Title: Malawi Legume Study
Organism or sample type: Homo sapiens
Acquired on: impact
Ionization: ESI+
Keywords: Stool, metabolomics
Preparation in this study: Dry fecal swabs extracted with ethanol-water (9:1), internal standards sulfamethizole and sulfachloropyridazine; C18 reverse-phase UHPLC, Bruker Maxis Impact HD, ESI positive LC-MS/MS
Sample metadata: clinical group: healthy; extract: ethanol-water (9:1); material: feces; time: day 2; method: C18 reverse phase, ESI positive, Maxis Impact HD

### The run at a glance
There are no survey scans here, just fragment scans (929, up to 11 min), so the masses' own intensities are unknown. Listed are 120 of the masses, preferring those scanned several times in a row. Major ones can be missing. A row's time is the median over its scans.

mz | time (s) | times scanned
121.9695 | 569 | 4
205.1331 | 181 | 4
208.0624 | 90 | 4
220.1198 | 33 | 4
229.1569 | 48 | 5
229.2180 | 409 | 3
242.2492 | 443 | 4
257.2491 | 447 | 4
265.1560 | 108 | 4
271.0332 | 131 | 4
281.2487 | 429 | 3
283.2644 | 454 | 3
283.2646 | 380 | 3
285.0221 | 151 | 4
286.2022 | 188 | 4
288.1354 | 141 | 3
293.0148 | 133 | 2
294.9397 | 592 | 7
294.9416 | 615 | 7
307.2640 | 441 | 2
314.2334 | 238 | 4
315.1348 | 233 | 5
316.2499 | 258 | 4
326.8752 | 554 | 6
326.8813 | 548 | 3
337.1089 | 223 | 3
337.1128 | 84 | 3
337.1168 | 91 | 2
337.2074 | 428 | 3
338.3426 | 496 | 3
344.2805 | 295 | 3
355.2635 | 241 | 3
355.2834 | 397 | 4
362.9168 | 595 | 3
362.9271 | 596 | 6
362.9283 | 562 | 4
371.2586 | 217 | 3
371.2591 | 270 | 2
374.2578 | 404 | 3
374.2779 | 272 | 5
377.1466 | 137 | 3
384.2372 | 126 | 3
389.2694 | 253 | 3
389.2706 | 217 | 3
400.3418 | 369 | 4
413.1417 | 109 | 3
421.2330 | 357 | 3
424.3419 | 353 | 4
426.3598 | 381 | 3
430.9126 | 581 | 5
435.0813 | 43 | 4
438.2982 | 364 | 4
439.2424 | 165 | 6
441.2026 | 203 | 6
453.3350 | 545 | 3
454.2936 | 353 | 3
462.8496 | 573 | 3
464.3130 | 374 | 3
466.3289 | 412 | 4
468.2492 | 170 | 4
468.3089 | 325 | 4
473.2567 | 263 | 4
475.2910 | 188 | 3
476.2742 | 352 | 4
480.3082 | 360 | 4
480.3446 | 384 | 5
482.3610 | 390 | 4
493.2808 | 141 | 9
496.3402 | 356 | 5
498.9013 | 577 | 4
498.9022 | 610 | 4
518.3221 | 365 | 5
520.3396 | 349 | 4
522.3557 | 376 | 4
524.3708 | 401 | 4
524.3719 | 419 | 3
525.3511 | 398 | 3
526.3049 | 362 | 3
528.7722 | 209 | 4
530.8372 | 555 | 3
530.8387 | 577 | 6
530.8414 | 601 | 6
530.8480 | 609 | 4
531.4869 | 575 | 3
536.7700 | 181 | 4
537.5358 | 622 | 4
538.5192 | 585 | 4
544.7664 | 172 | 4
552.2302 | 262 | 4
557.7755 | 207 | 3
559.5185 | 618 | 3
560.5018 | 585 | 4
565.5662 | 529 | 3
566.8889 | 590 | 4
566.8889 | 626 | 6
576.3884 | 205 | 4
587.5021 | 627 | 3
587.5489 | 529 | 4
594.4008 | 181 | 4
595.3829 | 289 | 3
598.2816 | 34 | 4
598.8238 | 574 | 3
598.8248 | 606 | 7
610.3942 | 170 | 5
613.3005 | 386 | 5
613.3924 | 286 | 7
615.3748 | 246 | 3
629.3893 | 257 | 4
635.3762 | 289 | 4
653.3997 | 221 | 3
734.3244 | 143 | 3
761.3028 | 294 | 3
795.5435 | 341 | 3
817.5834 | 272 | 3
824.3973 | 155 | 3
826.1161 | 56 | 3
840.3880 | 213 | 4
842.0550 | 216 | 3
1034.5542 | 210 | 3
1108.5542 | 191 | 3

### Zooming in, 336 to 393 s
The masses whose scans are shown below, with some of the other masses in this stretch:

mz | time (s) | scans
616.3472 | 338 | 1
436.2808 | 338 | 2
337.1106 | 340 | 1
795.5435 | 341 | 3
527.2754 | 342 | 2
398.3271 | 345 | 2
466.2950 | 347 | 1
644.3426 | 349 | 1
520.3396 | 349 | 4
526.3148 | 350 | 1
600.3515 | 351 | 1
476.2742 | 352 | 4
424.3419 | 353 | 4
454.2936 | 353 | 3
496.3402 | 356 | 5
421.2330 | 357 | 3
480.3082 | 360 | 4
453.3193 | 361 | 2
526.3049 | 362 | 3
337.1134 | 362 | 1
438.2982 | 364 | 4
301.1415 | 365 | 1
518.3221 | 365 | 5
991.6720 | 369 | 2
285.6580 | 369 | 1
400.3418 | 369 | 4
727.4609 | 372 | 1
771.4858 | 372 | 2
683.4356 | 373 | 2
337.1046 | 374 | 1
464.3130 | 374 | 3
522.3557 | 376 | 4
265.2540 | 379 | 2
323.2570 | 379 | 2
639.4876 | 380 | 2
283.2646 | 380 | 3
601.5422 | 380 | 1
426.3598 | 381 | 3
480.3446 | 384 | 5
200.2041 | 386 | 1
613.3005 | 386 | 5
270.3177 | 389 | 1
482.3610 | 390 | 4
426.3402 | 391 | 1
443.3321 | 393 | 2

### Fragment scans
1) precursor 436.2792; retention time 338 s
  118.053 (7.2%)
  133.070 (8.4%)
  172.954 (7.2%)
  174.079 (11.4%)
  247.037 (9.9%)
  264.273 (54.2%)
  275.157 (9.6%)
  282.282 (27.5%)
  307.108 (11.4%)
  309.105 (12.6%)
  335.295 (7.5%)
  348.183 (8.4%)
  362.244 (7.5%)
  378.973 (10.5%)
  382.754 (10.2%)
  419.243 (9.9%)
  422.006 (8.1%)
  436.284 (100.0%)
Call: Ion formula probably C21H43NO6P+. This scan alone may not settle the call.

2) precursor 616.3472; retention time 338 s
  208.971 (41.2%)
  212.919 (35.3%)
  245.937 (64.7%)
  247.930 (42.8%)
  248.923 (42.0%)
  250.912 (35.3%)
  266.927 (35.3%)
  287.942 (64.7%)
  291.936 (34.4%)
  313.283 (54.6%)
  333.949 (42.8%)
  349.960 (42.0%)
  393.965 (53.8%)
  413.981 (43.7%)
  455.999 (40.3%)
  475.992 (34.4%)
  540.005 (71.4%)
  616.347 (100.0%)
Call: Ion formula probably C27H55NO12P+. This scan alone may not settle the call. Much of the strong signal is not assigned to this ion.

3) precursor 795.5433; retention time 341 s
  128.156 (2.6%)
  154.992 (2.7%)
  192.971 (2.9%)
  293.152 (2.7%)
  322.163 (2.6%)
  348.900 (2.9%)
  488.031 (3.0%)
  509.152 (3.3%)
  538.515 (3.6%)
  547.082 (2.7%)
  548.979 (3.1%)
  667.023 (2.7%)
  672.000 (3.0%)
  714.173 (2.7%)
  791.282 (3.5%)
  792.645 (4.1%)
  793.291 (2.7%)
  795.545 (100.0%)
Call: Ion formula probably C39H80NaO14+. Another ion of the same compound would help confirm this.

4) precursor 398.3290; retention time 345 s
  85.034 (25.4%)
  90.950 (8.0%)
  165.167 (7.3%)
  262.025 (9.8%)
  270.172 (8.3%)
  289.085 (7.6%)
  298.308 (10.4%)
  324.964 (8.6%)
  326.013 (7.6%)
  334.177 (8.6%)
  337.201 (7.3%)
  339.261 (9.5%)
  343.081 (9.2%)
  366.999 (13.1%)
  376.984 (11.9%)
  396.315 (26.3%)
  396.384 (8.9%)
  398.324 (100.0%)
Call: Ion formula probably C23H44NO4+. This scan alone may not settle the call.

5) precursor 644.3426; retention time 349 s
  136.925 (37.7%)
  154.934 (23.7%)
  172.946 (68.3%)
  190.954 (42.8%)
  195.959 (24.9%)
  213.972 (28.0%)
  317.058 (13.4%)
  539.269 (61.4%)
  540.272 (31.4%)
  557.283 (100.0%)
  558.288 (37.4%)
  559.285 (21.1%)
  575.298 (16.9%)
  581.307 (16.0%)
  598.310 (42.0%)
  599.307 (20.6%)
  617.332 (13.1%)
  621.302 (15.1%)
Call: Mass differences fit HCN to 617.332.

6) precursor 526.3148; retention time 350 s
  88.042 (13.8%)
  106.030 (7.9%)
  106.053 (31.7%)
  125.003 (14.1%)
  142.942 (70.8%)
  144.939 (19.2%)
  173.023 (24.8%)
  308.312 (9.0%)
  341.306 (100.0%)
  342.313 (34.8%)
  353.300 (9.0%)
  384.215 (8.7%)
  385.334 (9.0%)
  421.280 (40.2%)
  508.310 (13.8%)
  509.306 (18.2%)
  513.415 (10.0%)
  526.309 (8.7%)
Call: Likely the lipid LPS 18:0 (C24H48NO9P, [M+H]+).
Assigned peaks:
  341.306 C21H41O3+ loss of C3H8NO6P
  384.215 C16H35NO7P+ loss of C8H14O2
  385.334 C23H45O4+ loss of CH4NO5P
  526.309 C24H49NO9P+ precursor

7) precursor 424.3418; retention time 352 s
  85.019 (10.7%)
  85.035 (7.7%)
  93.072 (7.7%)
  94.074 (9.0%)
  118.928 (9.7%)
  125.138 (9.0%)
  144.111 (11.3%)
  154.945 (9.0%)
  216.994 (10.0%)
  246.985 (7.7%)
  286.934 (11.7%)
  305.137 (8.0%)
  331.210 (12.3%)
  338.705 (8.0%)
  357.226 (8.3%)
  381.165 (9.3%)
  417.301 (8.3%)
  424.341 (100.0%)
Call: Ion formula probably C25H46NO4+. This scan alone may not settle the call.

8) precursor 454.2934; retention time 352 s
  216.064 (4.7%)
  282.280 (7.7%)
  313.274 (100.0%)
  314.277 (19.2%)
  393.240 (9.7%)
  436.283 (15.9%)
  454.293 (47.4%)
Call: LPE 16:0, C21H44NO7P, [M+H]+; lysophosphatidylethanolamine by its class-specific fragments.
Assigned peaks:
  216.064 C5H15NO6P+
  282.280 C18H36NO+ loss of C3H9O6P
  313.274 C19H37O3+ loss of C2H8NO4P
  393.240 C19H38O6P+ loss of C2H7NO
  436.283 C21H43NO6P+ loss of H2O
  454.293 C21H45NO7P+ precursor

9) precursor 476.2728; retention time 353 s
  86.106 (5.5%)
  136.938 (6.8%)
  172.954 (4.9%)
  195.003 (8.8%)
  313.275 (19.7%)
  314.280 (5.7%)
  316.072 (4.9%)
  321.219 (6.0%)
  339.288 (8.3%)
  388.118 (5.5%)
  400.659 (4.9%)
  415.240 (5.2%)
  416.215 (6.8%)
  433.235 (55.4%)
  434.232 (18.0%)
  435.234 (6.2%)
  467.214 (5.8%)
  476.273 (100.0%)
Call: Elutes with scan 8, and together they fit one molecule, C21H44NO7P, as [M+H]+ there and [M+Na]+ here. Likely the lipid LPE 16:0 (C21H44NO7P, [M+Na]+).
Assigned peaks:
  195.003 C3H9NaO6P+
  313.275 C19H37O3+ loss of C2H7NNaO4P
  321.219 C16H34O4P+ loss of C5H10NNaO3
  339.288 C19H40NaO3+ loss of C2H4NO4P
  416.215 C18H36NNaO6P+ loss of C3H8O
  433.235 C19H39NaO7P+ loss of C2H5N
  476.273 C21H44NNaO7P+ precursor

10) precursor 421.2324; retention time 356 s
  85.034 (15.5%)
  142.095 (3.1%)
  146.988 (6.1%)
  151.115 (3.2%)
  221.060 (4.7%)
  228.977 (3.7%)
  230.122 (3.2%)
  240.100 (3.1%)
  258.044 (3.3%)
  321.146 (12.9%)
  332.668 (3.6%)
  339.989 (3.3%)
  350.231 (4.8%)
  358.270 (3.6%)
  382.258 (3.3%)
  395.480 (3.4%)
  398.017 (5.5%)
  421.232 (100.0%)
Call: Ion formula probably C18H39NaO7P+.

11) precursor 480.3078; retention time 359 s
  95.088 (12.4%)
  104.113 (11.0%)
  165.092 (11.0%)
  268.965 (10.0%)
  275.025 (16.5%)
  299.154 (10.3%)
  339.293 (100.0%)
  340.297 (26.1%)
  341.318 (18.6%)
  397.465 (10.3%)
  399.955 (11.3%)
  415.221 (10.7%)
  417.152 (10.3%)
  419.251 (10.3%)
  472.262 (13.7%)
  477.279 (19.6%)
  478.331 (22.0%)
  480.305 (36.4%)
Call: Ion formula probably C23H47NO7P+. Much of the strong signal is not assigned to this ion.

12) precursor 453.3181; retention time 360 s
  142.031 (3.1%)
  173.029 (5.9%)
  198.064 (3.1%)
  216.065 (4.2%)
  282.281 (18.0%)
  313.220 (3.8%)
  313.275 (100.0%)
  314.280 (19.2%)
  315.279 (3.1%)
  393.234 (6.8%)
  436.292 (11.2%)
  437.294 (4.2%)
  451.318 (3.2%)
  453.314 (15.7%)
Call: Ranked ion formulas (unconfirmed): C21H45N2O8+, score 0.22. Mass differences fit NH3 to 436.292.

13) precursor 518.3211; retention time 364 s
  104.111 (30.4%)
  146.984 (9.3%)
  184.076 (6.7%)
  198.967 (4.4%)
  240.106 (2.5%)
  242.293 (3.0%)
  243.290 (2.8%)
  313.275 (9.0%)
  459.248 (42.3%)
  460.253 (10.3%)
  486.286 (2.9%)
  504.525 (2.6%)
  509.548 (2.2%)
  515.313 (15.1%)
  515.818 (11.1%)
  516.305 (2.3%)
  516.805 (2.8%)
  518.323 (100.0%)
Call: Tentatively the lipid LPC 16:0 (C24H50NO7P, [M+Na]+).

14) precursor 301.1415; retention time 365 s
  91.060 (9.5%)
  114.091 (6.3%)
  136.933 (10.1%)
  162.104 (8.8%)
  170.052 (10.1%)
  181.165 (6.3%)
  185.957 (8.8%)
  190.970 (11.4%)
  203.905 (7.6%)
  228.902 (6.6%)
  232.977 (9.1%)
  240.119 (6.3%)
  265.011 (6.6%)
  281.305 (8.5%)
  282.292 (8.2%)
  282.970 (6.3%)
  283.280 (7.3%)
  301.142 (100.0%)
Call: Ion formula probably C16H22NaO4+. This scan alone may not settle the call.

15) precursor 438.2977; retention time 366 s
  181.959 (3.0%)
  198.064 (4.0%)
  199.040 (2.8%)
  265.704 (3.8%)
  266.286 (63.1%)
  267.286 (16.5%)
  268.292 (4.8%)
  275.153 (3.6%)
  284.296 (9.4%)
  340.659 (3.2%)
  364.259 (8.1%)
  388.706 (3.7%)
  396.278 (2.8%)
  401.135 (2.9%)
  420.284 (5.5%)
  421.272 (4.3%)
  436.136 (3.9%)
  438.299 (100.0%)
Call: Tentatively the lipid LPE O-16:1 (C21H44NO6P, [M+H]+).
Assigned peaks:
  266.286 C18H36N+ loss of C3H9O6P
  284.296 C18H38NO+ loss of C3H7O5P
  364.259 C18H39NO4P+ loss of C3H6O2
  421.272 C21H42O6P+ loss of NH3
  438.299 C21H45NO6P+ precursor

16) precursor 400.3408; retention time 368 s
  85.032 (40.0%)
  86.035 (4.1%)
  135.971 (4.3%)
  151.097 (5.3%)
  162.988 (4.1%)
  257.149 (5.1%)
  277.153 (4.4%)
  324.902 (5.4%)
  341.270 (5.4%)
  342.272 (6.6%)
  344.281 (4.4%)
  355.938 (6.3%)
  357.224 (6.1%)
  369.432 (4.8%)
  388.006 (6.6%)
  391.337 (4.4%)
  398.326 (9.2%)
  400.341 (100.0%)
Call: Ion formula probably C23H46NO4+.

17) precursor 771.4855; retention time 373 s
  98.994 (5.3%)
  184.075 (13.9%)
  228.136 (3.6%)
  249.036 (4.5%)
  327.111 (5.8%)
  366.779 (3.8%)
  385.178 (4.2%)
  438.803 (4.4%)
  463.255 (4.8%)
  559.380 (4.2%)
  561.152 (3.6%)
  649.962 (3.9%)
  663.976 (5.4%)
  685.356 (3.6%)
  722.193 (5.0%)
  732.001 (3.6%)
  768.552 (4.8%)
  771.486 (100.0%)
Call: Ion formula probably C40H72N2O10P+. This scan alone may not settle the call.

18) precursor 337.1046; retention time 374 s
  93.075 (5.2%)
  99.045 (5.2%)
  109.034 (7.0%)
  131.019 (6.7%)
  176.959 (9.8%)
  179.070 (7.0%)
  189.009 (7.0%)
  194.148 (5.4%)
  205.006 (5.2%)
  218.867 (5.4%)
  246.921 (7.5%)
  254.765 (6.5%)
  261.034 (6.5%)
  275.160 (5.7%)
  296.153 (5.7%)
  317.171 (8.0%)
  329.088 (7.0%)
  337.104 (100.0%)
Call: Ion formula C18H18NaO5+; adduct and structure open. Another ion of the same compound would help confirm this.

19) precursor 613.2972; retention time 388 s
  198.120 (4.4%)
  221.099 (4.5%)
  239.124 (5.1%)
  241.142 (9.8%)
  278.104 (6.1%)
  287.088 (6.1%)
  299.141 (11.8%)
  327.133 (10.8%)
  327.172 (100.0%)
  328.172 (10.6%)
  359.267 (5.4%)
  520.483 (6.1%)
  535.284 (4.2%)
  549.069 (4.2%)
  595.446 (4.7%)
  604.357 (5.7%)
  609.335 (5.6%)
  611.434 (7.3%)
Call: Ion formula probably C35H41N4O6+. This scan alone may not settle the call.
Assigned peaks:
  239.124 C8H19N2O6+
  278.104 C14H16NO5+
  327.133 C18H19N2O4+
  327.172 C19H23N2O3+
  328.172 C23H22NO+
Chance of each structure for C35H40N4O6 [M+H]+:
  C=CC1=C(C)C(=C(C)c2[nH]c(C(C)c3[nH]c(C=C4NC(=O)C(C)=C4C=C)c(C)c3CCC(=O)O)c(CCC(=O)O)c2C)NC1=O: 0.11
  something else: 0.89

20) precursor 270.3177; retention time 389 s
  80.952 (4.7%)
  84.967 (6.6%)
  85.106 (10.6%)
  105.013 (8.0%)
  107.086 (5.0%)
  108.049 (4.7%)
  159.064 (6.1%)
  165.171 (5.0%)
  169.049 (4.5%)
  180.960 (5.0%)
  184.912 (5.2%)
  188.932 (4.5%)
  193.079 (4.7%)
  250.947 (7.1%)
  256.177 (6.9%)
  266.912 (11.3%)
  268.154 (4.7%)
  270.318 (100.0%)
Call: Ion formula probably C18H40N+. This scan alone may not settle the call.

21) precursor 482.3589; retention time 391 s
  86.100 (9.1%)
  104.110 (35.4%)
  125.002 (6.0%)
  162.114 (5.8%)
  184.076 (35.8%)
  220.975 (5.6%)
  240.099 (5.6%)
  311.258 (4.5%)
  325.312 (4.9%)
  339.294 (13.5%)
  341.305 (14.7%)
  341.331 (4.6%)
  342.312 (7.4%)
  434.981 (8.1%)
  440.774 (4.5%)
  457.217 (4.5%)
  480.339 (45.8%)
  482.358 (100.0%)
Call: Ion formula C24H53NO6P+; adduct and structure open. This scan alone may not settle the call.

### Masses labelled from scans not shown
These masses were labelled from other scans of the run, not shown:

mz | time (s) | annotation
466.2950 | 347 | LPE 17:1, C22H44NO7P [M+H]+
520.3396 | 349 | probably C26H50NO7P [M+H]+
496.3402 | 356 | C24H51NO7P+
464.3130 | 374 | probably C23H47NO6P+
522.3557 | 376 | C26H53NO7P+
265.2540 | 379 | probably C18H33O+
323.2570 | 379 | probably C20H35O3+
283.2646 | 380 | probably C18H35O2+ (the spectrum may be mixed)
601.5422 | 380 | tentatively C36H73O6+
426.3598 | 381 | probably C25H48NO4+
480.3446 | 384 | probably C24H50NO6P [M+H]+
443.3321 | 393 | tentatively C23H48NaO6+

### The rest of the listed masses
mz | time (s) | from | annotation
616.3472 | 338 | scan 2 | tentatively C27H55NO12P+ (the spectrum may be mixed)
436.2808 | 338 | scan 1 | tentatively C21H43NO6P+
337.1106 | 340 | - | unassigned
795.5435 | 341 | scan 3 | tentatively C39H80NaO14+
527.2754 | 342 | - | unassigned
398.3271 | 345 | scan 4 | tentatively C23H44NO4+
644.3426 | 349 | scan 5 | unassigned
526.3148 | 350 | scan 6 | likely LPS 18:0, C24H48NO9P [M+H]+
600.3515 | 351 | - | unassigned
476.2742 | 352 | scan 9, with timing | probably [M+Na]+ of the molecule that gives 454.2936 (LPE 16:0)
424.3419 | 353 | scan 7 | tentatively C25H46NO4+
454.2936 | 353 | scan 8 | LPE 16:0, C21H44NO7P [M+H]+
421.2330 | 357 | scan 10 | tentatively C18H39NaO7P+
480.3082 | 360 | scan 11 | tentatively C23H47NO7P+ (the spectrum may be mixed)
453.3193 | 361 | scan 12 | unassigned
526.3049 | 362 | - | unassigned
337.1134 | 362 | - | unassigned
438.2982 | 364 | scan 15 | tentatively LPE O-16:1, C21H44NO6P [M+H]+
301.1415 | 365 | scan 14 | tentatively C16H22NaO4+
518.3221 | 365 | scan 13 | tentatively LPC 16:0, C24H50NO7P [M+Na]+
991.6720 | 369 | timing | probably [2M+H]+ of the molecule that gives 518.3221 (tentatively LPC 16:0)
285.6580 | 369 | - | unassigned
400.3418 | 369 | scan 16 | tentatively C23H46NO4+
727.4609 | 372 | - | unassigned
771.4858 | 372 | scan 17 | tentatively C40H72N2O10P+
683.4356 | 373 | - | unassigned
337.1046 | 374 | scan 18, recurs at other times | probably C18H18NaO5+ (perhaps background, or a peak's tail)
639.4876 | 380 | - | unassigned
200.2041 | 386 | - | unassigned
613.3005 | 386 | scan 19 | tentatively C35H41N4O6+
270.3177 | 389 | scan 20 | tentatively C18H40N+
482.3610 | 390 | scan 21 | probably C24H53NO6P+
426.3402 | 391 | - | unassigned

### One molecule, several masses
- At 353 s, 2 masses probably come from one molecule, LPE 16:0 (C21H44NO7P): 454.2936 [M+H]+ and 476.2742 [M+Na]+.
- At 365 s, 2 masses probably come from one molecule, tentatively LPC 16:0 (C24H50NO7P): 518.3221 [M+Na]+ and 991.6720 [2M+H]+.